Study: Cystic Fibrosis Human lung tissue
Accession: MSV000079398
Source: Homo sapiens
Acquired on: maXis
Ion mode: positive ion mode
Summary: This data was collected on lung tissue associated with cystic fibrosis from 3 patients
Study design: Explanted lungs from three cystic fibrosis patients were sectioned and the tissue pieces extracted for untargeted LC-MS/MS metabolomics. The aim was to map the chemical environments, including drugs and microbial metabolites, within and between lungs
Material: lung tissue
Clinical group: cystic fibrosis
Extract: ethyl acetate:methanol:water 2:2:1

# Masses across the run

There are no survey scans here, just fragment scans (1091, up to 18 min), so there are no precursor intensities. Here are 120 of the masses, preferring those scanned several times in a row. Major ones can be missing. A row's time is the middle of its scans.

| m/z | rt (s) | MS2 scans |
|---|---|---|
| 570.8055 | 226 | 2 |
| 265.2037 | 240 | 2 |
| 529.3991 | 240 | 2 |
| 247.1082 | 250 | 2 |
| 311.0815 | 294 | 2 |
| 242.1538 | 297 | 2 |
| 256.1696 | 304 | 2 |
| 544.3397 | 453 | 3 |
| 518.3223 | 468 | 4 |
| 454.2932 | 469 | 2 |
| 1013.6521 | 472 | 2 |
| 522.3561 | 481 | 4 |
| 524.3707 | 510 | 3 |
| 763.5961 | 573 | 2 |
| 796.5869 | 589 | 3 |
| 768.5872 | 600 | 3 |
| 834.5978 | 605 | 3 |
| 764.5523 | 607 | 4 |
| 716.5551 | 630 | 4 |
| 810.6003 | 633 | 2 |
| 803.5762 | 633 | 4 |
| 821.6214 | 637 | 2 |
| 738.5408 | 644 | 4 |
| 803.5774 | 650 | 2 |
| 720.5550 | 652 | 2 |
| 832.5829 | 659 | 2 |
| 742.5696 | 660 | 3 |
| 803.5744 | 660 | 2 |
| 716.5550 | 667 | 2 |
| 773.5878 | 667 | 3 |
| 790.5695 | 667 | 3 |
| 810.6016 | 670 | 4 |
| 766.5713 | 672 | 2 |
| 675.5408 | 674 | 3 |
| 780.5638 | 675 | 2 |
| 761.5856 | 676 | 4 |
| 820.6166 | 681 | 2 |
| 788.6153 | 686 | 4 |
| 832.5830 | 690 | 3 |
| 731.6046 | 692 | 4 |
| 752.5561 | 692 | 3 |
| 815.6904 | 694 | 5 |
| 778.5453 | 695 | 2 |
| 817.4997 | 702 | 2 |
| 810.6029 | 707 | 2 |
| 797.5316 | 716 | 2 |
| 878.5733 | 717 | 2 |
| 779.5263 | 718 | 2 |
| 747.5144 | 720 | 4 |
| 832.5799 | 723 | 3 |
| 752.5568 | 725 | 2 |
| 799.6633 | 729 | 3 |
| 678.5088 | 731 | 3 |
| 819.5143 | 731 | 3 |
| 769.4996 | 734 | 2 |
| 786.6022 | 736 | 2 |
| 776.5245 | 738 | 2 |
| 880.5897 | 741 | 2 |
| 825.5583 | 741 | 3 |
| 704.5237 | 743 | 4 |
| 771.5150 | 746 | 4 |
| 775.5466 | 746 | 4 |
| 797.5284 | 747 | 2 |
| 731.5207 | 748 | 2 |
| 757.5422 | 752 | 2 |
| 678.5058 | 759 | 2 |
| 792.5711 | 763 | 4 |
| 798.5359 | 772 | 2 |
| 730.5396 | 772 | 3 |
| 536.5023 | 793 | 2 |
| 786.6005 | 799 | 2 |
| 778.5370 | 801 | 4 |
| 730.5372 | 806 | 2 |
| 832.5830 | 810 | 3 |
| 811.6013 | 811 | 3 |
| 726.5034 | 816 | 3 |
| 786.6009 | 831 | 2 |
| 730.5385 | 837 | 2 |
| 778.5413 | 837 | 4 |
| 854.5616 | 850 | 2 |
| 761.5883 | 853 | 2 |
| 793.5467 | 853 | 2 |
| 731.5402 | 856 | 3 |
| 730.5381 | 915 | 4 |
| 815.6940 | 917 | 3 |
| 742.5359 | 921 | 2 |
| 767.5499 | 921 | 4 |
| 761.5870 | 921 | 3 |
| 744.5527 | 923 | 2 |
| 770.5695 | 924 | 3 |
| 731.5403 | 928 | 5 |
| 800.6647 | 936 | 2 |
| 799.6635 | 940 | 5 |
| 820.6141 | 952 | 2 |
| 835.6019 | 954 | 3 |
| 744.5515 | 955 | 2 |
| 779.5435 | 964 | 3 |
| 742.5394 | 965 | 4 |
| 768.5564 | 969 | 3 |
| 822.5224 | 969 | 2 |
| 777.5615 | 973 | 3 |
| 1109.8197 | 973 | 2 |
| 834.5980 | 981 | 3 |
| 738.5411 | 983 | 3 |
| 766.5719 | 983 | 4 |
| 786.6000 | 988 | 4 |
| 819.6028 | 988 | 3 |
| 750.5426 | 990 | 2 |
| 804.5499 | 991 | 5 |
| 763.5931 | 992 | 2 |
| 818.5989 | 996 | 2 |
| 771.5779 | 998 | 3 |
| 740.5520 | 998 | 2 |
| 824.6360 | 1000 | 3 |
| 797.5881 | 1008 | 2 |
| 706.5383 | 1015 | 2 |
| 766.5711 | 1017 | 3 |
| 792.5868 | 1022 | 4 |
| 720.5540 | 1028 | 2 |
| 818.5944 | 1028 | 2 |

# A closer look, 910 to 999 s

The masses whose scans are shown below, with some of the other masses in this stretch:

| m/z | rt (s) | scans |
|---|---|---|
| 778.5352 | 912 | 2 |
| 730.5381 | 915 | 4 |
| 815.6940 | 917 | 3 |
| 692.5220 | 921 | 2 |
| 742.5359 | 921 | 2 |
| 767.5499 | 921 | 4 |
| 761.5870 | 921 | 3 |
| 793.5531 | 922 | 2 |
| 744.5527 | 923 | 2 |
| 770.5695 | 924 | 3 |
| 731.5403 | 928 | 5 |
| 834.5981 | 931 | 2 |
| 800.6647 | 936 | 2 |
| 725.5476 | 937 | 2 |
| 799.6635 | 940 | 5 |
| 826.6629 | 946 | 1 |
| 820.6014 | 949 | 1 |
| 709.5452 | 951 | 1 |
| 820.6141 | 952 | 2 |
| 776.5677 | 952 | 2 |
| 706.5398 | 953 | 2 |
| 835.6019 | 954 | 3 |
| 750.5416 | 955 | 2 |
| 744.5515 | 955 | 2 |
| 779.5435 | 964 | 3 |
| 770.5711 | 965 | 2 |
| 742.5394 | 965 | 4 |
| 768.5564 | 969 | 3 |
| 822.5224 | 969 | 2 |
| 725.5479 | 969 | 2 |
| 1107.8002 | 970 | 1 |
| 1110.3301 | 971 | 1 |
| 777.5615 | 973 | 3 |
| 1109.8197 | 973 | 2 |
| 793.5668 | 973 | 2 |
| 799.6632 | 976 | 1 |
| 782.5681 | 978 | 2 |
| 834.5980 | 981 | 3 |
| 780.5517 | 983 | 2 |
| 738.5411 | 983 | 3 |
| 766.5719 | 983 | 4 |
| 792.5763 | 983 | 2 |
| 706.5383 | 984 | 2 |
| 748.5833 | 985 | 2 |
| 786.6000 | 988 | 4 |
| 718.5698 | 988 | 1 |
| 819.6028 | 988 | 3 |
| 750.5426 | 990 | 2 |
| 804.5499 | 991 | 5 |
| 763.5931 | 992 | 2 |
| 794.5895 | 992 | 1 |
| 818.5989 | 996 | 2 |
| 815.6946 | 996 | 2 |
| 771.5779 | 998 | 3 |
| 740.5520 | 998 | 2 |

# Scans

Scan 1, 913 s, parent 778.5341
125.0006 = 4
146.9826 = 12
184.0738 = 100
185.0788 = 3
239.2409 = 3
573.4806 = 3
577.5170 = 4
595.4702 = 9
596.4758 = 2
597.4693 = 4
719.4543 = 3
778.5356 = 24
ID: Ion formula C42H78NNaO8P+; adduct and structure open. Confidence 0.93. Likely class: Glycerophospholipids. Another ion of the same compound would help confirm this.

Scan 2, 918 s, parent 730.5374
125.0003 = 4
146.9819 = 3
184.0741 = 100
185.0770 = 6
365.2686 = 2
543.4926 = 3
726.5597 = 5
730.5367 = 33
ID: Ion C40H77NO8P+, likely [M+H]+ of C40H76NO8P; structure open. Confidence 0.94. Likely class: Glycerophospholipids.

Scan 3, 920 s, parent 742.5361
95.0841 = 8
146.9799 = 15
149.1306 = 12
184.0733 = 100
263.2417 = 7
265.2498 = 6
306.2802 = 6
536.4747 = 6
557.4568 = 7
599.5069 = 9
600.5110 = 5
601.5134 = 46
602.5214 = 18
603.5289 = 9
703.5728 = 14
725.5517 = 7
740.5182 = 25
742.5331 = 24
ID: Ion formula C41H77NO8P+; adduct and structure open. Confidence 0.99. Likely class: Glycerophospholipids.
Assigned peaks: 742.5331 C41H77NO8P+ precursor; 602.5214 C35H73NO4P+ loss of C6H4O4; 600.5110 C35H71NO4P+ loss of C6H6O4; 599.5069 C39H67O4+; 557.4568 C36H61O4+; 306.2802 C20H36NO+; 95.0841 C7H11+

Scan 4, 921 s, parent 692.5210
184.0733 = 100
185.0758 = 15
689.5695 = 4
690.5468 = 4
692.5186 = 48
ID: Lipid PC 29:0 (C37H74NO8P, [M+H]+); chains and positions are not fixed. Confidence 0.99.

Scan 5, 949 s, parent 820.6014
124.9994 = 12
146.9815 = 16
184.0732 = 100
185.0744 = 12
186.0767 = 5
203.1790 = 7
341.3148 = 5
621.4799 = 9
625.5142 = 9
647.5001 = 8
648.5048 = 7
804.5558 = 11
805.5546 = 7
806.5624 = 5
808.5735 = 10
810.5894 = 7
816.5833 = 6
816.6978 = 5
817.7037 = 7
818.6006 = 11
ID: Ion formula C46H88KNO6P+; adduct and structure open. Another ion of the same compound would help confirm this. Confidence 0.94.
Assigned peaks: 203.1790 C15H23+

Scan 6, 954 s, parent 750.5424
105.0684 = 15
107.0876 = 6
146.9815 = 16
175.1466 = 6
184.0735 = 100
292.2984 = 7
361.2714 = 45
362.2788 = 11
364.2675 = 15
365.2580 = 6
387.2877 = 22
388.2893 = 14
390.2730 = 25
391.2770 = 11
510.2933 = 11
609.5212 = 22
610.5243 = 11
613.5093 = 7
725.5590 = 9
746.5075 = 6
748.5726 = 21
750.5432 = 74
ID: Ion formula C43H77NO7P+; adduct and structure open. Confidence 1.00.
Assigned peaks: 750.5432 C43H77NO7P+ precursor; 510.2933 C27H45NO6P+; 387.2877 C25H39O3+; 362.2788 C19H41NO3P+; 361.2714 C23H37O3+; 292.2984 C20H38N+; 175.1466 C13H19+; 105.0684 C8H9+

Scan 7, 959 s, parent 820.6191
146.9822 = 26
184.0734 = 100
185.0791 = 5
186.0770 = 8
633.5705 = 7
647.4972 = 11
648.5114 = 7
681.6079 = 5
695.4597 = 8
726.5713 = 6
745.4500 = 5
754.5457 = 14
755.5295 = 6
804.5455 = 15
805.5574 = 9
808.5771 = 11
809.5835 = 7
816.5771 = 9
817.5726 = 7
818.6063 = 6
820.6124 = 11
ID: Ion formula C46H88NNaO7P+; adduct and structure open. Confidence 0.94. Likely class: Glycerophospholipids. Another ion of the same compound would help confirm this.

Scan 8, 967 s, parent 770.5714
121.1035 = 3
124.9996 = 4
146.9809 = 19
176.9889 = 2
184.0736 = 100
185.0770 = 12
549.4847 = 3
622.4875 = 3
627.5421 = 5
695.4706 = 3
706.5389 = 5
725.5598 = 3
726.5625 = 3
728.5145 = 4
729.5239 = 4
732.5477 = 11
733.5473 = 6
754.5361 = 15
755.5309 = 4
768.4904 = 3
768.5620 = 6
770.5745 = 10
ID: Tentative composition C43H81NO8P+.
Assigned peaks: 770.5745 C43H81NO8P+ precursor; 754.5361 C42H77NO8P+ loss of CH4; 732.5477 C40H79NO8P+ loss of C3H2; 706.5389 C38H77NO8P+ loss of C5H4

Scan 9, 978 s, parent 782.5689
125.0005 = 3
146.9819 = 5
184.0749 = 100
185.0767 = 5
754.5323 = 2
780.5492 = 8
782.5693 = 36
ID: Tentative composition C44H81NO8P+. Confidence 0.70.

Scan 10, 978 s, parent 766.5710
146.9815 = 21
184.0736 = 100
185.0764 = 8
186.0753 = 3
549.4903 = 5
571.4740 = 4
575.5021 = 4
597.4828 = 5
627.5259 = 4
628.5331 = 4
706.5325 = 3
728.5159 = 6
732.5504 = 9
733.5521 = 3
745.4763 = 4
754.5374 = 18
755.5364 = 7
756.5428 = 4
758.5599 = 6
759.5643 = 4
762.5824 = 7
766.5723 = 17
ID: Tentative composition C44H81NO7P+. Confidence 0.87. Likely class: Glycerophospholipids.
Assigned peaks: 766.5723 C44H81NO7P+ precursor; 628.5331 C40H70NO4+ loss of C4H11O3P; 571.4740 C37H63O4+ loss of C7H18NO3P

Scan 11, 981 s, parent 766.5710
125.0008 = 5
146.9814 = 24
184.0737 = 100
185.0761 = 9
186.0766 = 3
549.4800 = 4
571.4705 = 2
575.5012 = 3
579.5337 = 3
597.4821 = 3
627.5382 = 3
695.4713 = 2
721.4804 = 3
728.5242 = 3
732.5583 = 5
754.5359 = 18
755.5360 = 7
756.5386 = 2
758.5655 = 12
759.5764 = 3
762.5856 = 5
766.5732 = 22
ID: Ion formula C44H81NO7P+; adduct and structure open. A better scan would help confirm this. Confidence 0.98.

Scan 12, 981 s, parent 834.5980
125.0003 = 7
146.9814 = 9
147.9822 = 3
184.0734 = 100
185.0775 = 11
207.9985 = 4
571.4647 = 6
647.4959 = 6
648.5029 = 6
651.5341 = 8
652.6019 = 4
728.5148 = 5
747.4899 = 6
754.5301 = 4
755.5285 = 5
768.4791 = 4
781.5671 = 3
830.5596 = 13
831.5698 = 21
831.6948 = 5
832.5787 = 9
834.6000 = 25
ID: Probably PC 40:6, C48H84NO8P, as [M+H]+. Confidence 0.80.
Assigned peaks: 834.6000 C48H85NO8P+ precursor; 747.4899 C43H72O8P+ loss of C5H13N; 647.4959 C36H72O7P+ loss of C12H13NO

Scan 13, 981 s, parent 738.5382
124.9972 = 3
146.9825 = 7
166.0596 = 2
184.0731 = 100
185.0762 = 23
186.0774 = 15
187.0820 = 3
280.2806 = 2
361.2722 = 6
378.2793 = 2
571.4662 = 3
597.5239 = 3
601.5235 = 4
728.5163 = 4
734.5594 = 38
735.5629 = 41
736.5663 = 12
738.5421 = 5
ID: Tentative composition C42H77NO7P+.

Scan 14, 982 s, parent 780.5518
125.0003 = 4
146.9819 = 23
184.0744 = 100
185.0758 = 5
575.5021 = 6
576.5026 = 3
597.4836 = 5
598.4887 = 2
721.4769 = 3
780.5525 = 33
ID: Tentative composition C42H80NNaO8P+. Confidence 0.62. Likely class: Glycerophospholipids.

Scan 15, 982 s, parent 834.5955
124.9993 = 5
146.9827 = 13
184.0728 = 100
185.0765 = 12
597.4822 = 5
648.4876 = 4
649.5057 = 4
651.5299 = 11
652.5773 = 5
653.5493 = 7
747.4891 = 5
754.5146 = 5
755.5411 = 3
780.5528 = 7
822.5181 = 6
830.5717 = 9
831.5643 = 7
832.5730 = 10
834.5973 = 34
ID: Ion C48H85NO8P+, likely [M+H]+ of C48H84NO8P; structure open. Confidence 0.71.
Assigned peaks: 834.5973 C48H85NO8P+ precursor; 780.5528 C44H79NO8P+ loss of C4H6; 754.5146 C45H73NO6P+; 747.4891 C43H72O8P+ loss of C5H13N

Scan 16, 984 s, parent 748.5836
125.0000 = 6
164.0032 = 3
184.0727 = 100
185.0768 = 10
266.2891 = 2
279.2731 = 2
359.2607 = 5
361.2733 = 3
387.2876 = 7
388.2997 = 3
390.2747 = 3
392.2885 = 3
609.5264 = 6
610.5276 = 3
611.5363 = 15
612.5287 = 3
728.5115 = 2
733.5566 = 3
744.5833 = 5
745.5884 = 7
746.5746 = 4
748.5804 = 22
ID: [M+H]+ of PC 33:0, C41H82NO8P (rule-based lipid annotation). Sum composition; the individual chains are not resolved.
Assigned peaks: 609.5264 C34H74O6P+ loss of C7H9NO2; 387.2876 C25H39O3+

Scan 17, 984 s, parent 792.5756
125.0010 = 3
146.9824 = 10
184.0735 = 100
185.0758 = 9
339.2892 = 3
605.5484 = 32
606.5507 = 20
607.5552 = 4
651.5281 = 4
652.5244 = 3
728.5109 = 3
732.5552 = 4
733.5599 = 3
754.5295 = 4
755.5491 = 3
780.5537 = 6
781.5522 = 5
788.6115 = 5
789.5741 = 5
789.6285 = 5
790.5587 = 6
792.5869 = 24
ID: Ion C42H83NO10P+, likely [M+H]+ of C42H82NO10P; structure open. A better scan would help confirm this. Confidence 0.74.
Assigned peaks: 605.5484 C39H73O4+ loss of C3H10NO6P

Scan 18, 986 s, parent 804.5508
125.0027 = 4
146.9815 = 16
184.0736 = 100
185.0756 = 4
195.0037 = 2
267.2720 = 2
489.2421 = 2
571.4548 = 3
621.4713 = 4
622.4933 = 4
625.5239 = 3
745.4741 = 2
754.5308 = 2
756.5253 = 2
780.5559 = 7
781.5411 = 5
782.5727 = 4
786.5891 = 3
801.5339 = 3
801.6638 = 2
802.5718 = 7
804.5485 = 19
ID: Probably PC 38:7, C46H78NO8P, as [M+H]+. Confidence 0.89.

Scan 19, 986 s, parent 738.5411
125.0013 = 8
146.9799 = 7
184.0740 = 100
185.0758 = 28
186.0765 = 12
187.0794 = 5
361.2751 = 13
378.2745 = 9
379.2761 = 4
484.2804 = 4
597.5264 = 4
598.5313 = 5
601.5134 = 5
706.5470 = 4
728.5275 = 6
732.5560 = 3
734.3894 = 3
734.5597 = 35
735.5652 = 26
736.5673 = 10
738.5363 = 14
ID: Tentative composition C42H77NO7P+. Confidence 0.69. Likely class: Glycerophospholipids.
Assigned peaks: 738.5363 C42H77NO7P+ precursor; 598.5313 C36H73NO3P+ loss of C6H4O4; 597.5264 C40H69O3+ loss of C2H8NO4P; 378.2745 C19H41NO4P+; 361.2751 C23H37O3+

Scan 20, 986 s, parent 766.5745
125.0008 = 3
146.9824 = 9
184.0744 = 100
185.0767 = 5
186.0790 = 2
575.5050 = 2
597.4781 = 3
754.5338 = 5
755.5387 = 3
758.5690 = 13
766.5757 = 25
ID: Tentative composition C44H81NO7P+. Confidence 0.87.

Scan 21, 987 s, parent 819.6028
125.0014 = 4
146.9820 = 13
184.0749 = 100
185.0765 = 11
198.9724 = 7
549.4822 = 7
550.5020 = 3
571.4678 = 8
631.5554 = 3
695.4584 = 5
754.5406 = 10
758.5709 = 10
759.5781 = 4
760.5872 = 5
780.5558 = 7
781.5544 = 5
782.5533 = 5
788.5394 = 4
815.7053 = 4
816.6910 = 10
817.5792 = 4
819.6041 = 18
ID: Probably PC O-40:7, C48H84NO7P, as [M+H]+. The selected precursor is its M+1 isotope peak. Confidence 0.74.

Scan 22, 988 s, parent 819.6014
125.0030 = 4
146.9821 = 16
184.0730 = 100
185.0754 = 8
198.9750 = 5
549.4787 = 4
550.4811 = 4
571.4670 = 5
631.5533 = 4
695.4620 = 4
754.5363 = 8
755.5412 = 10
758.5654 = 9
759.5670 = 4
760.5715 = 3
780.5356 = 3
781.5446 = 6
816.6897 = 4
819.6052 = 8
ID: Tentatively the lipid PC O-40:7 (C48H84NO7P, [M+H]+). The selected precursor is its M+1 isotope peak. Confidence 0.55.

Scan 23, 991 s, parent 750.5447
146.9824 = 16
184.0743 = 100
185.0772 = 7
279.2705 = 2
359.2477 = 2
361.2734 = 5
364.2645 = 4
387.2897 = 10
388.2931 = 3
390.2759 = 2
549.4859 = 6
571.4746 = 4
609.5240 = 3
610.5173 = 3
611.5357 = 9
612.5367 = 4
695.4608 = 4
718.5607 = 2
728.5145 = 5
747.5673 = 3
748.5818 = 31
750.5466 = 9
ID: [M+H]+ of C40H80NO7PS; a weak lead is palmitoyl monothiophosphatidylcholine, CCCCCCCCCCCCCCCC(=O)OCC(COP(=O)([O-])OCC[N+](C)(C)C)SC(=O)CCCCCCCCCCCCCCC or something close to it. Confidence 0.61. Likely class: Glycerophospholipids.
Chance of each structure for C40H80NO7PS [M+H]+: palmitoyl monothiophosphatidylcholine, CCCCCCCCCCCCCCCC(=O)OCC(COP(=O)([O-])OCC[N+](C)(C)C)SC(=O)CCCCCCCCCCCCCCC (0.12); none of these (0.88)
Assigned peaks: 750.5466 C40H81NO7PS+ precursor; 361.2734 C23H37O3+

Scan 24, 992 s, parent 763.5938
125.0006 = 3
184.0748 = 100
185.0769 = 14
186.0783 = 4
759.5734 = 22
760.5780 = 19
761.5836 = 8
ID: Tentative composition C41H84N2O8P+. Another ion of the same compound would help confirm this. Confidence 0.50.

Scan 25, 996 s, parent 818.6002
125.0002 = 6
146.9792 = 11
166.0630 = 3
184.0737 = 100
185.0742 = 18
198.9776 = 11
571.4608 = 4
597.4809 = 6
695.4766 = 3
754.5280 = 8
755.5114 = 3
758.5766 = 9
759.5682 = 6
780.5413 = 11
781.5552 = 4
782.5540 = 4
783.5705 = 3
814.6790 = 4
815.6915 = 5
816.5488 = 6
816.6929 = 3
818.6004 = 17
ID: Ion C48H85NO7P+, likely [M+H]+ of C48H84NO7P; structure open. A better scan would help confirm this. Confidence 0.84.
Assigned peaks: 818.6004 C48H85NO7P+ precursor; 759.5682 C46H80O6P+ loss of C2H5NO; 198.9776 C7H4O5P+

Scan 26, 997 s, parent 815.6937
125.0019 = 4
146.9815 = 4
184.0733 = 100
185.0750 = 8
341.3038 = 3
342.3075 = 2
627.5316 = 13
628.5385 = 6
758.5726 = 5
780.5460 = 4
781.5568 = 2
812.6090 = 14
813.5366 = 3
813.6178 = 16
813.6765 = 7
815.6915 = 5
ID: Tentatively the lipid SM 42:1;O2 (C47H95N2O6P, [M+H]+). Confidence 0.57.

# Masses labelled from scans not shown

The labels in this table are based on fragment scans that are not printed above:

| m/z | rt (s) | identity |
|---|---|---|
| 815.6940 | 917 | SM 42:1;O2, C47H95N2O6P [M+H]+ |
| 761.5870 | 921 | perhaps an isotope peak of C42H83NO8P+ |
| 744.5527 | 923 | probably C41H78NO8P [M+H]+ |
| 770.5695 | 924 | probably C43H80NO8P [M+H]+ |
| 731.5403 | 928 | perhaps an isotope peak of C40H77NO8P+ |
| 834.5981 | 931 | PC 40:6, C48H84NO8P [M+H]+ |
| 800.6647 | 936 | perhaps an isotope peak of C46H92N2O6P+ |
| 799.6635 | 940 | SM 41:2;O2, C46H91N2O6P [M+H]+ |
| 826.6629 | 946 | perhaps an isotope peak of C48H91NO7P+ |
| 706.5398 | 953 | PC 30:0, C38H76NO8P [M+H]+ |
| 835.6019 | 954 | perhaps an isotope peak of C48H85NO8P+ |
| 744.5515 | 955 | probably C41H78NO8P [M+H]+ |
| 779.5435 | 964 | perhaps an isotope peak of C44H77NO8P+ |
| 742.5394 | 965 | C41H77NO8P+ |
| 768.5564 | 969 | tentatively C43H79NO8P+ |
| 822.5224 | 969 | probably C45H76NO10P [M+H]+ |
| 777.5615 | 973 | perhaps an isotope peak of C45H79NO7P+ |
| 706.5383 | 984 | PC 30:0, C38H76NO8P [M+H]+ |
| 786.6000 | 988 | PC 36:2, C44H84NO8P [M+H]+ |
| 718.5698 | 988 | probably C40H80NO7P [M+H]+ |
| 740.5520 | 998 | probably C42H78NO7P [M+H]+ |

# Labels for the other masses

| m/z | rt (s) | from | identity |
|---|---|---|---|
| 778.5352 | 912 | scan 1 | probably C42H78NNaO8P+ |
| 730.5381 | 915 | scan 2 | probably C40H76NO8P [M+H]+ |
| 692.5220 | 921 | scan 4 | PC 29:0, C37H74NO8P [M+H]+ |
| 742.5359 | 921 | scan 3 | C41H77NO8P+ |
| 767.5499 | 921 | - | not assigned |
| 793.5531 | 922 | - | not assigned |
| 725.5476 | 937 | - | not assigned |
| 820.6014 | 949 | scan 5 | probably C46H88KNO6P+ |
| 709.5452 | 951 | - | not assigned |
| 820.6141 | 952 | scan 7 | probably C46H88NNaO7P+ |
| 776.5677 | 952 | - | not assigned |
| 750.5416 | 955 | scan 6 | C43H77NO7P+ |
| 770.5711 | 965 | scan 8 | tentatively C43H81NO8P+ |
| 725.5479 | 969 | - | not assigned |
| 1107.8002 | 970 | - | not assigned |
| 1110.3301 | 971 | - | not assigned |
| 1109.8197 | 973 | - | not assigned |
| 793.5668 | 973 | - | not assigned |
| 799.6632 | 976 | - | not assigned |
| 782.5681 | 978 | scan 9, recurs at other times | tentatively C44H81NO8P+ (perhaps background, or a peak's tail) |
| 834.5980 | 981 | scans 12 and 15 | likely PC 40:6, C48H84NO8P [M+H]+ |
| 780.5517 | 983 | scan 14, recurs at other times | tentatively C42H80NNaO8P+ (perhaps background, or a peak's tail) |
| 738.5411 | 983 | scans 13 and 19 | tentatively C42H77NO7P+ |
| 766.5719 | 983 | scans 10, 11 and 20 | tentatively C44H81NO7P+ |
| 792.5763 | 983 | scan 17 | probably C42H82NO10P [M+H]+ |
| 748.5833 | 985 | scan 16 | PC 33:0, C41H82NO8P [M+H]+ |
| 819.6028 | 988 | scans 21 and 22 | perhaps an isotope peak of C48H85NO7P+ |
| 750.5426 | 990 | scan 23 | tentatively palmitoyl monothiophosphatidylcholine or an isomer, C40H80NO7PS [M+H]+ |
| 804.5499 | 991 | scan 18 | likely PC 38:7, C46H78NO8P [M+H]+ |
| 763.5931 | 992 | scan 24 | tentatively C41H84N2O8P+ |
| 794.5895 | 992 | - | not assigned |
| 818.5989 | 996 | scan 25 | probably C48H84NO7P [M+H]+ |
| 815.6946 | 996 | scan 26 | tentatively SM 42:1;O2, C47H95N2O6P [M+H]+ |
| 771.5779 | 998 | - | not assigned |